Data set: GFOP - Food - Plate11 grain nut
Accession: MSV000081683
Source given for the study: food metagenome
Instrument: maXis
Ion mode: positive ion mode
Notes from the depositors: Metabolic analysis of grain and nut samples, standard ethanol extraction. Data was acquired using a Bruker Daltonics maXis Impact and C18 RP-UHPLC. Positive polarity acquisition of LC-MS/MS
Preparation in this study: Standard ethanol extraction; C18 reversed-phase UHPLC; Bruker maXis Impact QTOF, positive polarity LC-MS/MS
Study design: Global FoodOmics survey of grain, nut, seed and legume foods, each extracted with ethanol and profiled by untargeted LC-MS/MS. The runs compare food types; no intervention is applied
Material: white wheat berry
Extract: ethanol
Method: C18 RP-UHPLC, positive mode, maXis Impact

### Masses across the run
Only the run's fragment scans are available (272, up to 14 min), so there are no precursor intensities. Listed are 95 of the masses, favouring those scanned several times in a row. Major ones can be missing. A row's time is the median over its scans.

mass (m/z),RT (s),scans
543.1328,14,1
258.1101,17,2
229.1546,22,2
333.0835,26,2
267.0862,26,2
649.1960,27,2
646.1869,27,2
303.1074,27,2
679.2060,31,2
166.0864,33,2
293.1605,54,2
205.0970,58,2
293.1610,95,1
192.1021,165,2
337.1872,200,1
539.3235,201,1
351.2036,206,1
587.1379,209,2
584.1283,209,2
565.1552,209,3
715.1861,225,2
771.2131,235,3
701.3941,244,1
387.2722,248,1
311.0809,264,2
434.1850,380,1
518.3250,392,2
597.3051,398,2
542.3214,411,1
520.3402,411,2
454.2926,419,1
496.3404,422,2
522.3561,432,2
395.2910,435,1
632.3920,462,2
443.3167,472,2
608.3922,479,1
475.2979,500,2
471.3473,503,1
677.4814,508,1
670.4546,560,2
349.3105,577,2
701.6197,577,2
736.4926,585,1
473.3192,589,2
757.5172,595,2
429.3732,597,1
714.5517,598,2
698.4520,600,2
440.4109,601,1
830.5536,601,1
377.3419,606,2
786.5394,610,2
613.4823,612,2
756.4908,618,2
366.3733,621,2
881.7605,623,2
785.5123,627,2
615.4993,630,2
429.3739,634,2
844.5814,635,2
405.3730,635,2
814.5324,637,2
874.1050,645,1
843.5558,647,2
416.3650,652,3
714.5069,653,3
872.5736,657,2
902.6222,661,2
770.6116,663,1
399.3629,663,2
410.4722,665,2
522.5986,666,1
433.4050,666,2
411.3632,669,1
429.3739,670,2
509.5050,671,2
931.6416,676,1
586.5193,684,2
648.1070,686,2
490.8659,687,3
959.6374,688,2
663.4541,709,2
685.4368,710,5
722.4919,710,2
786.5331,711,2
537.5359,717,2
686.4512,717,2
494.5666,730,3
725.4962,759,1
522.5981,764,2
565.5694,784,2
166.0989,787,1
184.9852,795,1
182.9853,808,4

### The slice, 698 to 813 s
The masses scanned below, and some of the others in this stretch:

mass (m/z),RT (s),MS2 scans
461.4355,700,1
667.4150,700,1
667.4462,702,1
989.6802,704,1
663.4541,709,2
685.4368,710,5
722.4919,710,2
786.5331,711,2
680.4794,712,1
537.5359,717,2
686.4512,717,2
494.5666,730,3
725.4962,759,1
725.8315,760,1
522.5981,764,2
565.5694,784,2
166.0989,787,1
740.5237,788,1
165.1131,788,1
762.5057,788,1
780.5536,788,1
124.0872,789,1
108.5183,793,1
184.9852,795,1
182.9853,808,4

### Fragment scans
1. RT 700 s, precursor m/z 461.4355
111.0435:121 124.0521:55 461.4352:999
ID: Best ion formula, uncertain: C31H57O2+. This scan alone may not settle the call.

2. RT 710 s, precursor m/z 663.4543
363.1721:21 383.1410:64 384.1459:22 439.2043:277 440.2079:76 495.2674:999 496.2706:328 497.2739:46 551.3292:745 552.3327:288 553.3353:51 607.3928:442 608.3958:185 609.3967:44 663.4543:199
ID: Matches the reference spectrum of Tris(2,4-di-tert-butylphenyl)phosphate. Formula C42H63O4P, ion [M+H]+, structure CC(C)(C)c1ccc(OP(=O)(Oc2ccc(C(C)(C)C)cc2C(C)(C)C)Oc2ccc(C(C)(C)C)cc2C(C)(C)C)c(C(C)(C)C)c1.
Annotated peaks:
  m/z 663.4543 C42H64O4P+ precursor
  m/z 607.3928 C38H56O4P+ (C4H8 lost)
  m/z 551.3292 C34H48O4P+
  m/z 495.2674 C30H40O4P+
  m/z 439.2043 C26H32O4P+
  m/z 383.1410 C22H24O4P+

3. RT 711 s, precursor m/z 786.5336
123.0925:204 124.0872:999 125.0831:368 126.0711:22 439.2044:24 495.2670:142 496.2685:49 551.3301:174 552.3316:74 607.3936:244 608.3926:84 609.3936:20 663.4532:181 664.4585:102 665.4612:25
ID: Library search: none. No confident formula. Small ions: 124.0872 C6H10N3+, 123.0925 C7H11N2+.

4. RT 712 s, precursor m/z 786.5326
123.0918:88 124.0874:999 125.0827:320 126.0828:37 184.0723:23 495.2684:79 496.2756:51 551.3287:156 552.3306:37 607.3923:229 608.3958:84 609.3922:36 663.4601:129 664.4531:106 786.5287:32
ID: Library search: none. No confident formula. Small ions: 125.0827 C5H9N4+, 124.0874 C6H10N3+, 123.0918 C7H11N2+.

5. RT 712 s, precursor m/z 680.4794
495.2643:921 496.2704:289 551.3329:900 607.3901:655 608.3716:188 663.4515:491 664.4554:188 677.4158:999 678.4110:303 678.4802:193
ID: Appears at about the same time as scan 2, and the two masses fit one molecule, C42H63O4P, as [M+H]+ there and [M+NH4]+ here. That would make the ion C42H67NO4P+.

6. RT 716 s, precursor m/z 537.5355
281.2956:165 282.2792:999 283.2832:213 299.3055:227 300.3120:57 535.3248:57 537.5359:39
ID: Ion formula C34H69N2O2+; adduct and structure open.

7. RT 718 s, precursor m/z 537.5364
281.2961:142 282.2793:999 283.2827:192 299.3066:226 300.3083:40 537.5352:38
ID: Tentatively N-[2-(hexadecanoylamino)ethyl]hexadecanamide, CCCCCCCCCCCCCCCC(=O)NCCNC(=O)CCCCCCCCCCCCCCC or a related isomer (C34H68N2O2, [M+H]+). Confidence 0.68. Likely class: Fatty Acyls.
Annotated peaks:
  m/z 537.5352 C34H69N2O2+ precursor
  m/z 299.3066 C18H39N2O+
  m/z 282.2793 C18H36NO+
  m/z 281.2961 C18H37N2+

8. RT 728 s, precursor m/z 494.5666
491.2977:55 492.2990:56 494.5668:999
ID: Ion formula C34H72N+; adduct and structure open. This scan alone may not settle the call.

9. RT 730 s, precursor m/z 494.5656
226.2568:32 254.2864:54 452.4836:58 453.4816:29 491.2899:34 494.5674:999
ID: Best ion formula, uncertain: C34H72N+.

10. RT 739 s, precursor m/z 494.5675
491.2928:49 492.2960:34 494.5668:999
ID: Best ion formula, uncertain: C34H72N+. This scan alone may not settle the call.

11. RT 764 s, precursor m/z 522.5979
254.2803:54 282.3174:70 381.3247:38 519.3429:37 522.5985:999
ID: Ion formula C36H76N+; adduct and structure open. This scan alone may not settle the call.

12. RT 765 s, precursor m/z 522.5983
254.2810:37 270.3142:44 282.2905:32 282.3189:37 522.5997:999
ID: Best ion formula, uncertain: C36H76N+.

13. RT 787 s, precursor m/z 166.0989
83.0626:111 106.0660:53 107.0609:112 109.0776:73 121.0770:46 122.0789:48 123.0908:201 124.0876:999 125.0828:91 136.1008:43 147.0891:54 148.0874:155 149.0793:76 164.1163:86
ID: Ion C8H12N3O+, likely [M+H]+ of C8H11N3O; structure open. Confidence 0.88.
Annotated peaks:
  m/z 148.0874 C8H10N3+ (H2O lost)
  m/z 124.0876 C6H10N3+ (C2H2O lost)
  m/z 121.0770 C7H9N2+ (CH3NO lost)
  m/z 107.0609 C6H7N2+ (C2H5NO lost)
  m/z 106.0660 C7H8N+ (CH4N2O lost)

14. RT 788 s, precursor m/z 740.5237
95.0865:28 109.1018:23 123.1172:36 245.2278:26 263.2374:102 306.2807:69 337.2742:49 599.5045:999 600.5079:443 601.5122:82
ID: Level 3: PE 36:4 | C41H74NO8P | [M+H]+.
Annotated peaks:
  m/z 599.5045 C39H67O4+
  m/z 337.2742 C21H37O3+
  m/z 306.2807 C20H36NO+
  m/z 263.2374 C18H31O+

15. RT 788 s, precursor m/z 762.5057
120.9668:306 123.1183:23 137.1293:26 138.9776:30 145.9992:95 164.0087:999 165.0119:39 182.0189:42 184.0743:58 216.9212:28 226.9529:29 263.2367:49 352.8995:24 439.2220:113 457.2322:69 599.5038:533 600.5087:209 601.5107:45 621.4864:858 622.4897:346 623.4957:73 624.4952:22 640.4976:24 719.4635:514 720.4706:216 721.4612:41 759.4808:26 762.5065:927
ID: Appears at about the same time as scan 14, and together they fit one molecule, C41H74NO8P, as [M+H]+ there and [M+Na]+ here. So this ion is probably C41H74NNaO8P+.
Annotated peaks:
  m/z 762.5065 C41H74NNaO8P+ precursor
  m/z 720.4706 C39H70NaO8P+•
  m/z 719.4635 C39H69NaO8P+ (C2H5N lost)
  m/z 621.4864 C39H66NaO4+
  m/z 182.0189 C2H10NNaO5P+
  m/z 164.0087 C2H8NNaO4P+
  m/z 145.9992 C2H6NNaO3P+

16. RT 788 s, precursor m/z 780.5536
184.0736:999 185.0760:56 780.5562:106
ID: Ion C44H79NO8P+, likely [M+H]+ of C44H78NO8P; structure open. Confidence 0.95. Likely class: Glycerophospholipids.
Annotated peaks:
  m/z 780.5562 C44H79NO8P+ precursor
  m/z 184.0736 C5H15NO4P+

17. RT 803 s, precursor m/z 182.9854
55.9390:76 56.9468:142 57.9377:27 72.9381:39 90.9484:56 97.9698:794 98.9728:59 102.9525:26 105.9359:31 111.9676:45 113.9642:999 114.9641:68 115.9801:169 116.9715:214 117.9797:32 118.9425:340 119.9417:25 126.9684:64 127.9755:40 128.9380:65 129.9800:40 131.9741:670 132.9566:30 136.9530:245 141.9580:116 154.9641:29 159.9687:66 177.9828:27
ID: Reads as inorganic or metal-containing ion. Confidence 0.80.

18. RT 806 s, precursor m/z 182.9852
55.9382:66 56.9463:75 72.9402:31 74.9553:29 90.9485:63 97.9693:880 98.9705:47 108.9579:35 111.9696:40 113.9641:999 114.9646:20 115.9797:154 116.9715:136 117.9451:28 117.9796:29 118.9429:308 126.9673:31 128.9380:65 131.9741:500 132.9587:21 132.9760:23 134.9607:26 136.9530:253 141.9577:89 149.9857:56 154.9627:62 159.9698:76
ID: Reads as inorganic or metal-containing ion. Confidence 0.80.

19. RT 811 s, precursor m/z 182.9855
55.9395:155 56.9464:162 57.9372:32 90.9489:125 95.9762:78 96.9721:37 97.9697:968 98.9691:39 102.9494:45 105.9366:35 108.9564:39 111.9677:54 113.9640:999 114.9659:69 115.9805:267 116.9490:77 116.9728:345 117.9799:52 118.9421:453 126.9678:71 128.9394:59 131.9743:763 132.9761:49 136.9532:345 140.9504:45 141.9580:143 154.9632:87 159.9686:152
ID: Reads as inorganic or metal-containing ion. Confidence 0.80.

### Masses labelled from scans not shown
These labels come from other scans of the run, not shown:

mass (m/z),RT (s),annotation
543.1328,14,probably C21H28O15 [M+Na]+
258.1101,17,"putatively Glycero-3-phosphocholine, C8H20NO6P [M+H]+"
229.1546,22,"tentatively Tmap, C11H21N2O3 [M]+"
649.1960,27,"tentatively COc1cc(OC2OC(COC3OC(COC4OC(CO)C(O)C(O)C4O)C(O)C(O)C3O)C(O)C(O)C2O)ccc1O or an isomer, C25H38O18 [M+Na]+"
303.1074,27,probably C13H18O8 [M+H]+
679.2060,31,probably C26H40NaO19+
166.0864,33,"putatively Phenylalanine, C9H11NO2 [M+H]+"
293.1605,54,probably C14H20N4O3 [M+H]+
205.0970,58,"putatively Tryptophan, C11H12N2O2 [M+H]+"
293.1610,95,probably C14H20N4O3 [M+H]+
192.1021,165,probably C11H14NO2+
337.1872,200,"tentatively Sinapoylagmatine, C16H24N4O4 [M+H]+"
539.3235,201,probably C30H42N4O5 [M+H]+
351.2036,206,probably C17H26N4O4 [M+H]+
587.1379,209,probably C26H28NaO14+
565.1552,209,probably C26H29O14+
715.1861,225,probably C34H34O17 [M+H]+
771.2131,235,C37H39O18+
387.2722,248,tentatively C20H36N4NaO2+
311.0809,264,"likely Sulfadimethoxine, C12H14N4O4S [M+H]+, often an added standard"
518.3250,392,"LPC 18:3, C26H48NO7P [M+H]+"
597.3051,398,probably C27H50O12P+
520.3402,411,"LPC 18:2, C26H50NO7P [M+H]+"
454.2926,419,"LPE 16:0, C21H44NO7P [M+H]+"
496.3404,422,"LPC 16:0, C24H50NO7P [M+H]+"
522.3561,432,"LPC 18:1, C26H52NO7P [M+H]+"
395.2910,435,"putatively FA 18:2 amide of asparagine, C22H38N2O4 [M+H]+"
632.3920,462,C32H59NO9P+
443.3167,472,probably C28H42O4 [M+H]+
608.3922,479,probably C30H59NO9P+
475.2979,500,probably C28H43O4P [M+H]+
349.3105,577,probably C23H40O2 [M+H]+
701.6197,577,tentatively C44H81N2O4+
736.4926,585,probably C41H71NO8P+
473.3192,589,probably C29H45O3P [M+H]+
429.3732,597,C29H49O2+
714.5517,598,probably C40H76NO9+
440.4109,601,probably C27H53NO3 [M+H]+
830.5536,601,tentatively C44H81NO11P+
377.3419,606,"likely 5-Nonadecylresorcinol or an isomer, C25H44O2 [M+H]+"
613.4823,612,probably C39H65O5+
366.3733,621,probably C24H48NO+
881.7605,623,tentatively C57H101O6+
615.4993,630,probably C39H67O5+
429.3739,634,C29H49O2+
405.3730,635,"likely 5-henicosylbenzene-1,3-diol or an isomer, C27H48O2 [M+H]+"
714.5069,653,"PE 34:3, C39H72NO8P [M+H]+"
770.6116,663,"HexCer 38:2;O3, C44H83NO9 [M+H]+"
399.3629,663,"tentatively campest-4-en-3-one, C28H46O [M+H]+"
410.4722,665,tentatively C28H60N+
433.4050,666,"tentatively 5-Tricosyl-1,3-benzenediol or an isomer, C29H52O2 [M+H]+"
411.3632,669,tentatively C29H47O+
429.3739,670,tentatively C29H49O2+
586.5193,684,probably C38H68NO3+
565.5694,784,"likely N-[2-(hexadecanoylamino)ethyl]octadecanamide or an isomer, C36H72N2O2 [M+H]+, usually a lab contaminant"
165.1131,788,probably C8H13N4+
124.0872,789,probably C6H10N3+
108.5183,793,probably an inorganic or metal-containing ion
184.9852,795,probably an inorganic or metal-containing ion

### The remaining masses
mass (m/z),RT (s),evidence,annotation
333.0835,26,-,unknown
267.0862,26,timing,probably [M+H-2H2O]+ of the molecule that gives 303.1074 (C13H18O8)
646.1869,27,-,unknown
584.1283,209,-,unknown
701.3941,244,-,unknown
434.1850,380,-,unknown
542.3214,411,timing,probably [M+Na]+ of the molecule that gives 520.3402 (LPC 18:2)
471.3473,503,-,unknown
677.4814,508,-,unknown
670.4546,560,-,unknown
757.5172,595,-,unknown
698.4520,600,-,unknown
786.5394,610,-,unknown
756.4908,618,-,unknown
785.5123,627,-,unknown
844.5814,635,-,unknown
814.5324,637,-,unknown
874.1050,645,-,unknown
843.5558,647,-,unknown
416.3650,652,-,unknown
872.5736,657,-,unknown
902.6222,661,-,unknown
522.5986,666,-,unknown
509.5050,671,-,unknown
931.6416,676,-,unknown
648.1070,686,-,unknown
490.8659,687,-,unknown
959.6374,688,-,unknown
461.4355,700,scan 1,tentatively C31H57O2+
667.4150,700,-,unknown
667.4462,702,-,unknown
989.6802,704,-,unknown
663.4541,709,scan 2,"putatively Tris(2,4-di-tert-butylphenyl)phosphate, C42H63O4P [M+H]+, usually a lab contaminant"
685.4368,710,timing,"probably [M+Na]+ of the molecule that gives 663.4541 (putatively Tris(2,4-di-tert-butylphenyl)phosphate), usually a lab contaminant"
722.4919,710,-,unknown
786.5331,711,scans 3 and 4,unknown
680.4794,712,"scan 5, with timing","probably [M+NH4]+ of the molecule that gives 663.4541 (putatively Tris(2,4-di-tert-butylphenyl)phosphate), usually a lab contaminant"
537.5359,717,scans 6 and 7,"tentatively N-[2-(hexadecanoylamino)ethyl]hexadecanamide or an isomer, C34H68N2O2 [M+H]+, usually a lab contaminant"
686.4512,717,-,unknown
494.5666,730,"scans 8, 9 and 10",probably C34H72N+
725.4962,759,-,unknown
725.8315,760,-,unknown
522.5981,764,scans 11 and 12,probably C36H76N+
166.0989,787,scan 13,probably C8H11N3O [M+H]+
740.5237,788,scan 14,"PE 36:4, C41H74NO8P [M+H]+"
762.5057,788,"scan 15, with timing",probably [M+Na]+ of the molecule that gives 740.5237 (PE 36:4)
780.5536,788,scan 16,probably C44H78NO8P [M+H]+
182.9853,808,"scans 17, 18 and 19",probably an inorganic or metal-containing ion

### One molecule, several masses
- At 27 s, 2 masses probably come from one molecule, C13H18O8: 303.1074 [M+H]+ and 267.0862 [M+H-2H2O]+.
- At 411 s, 2 masses probably come from one molecule, LPC 18:2 (C26H50NO7P): 520.3402 [M+H]+ and 542.3214 [M+Na]+.
- At 709 s, 3 masses probably come from one molecule, putatively Tris(2,4-di-tert-butylphenyl)phosphate (C42H63O4P), usually a lab contaminant: 663.4541 [M+H]+, 685.4368 [M+Na]+ and 680.4794 [M+NH4]+.
- At 788 s, 2 masses probably come from one molecule, PE 36:4 (C41H74NO8P): 740.5237 [M+H]+ and 762.5057 [M+Na]+.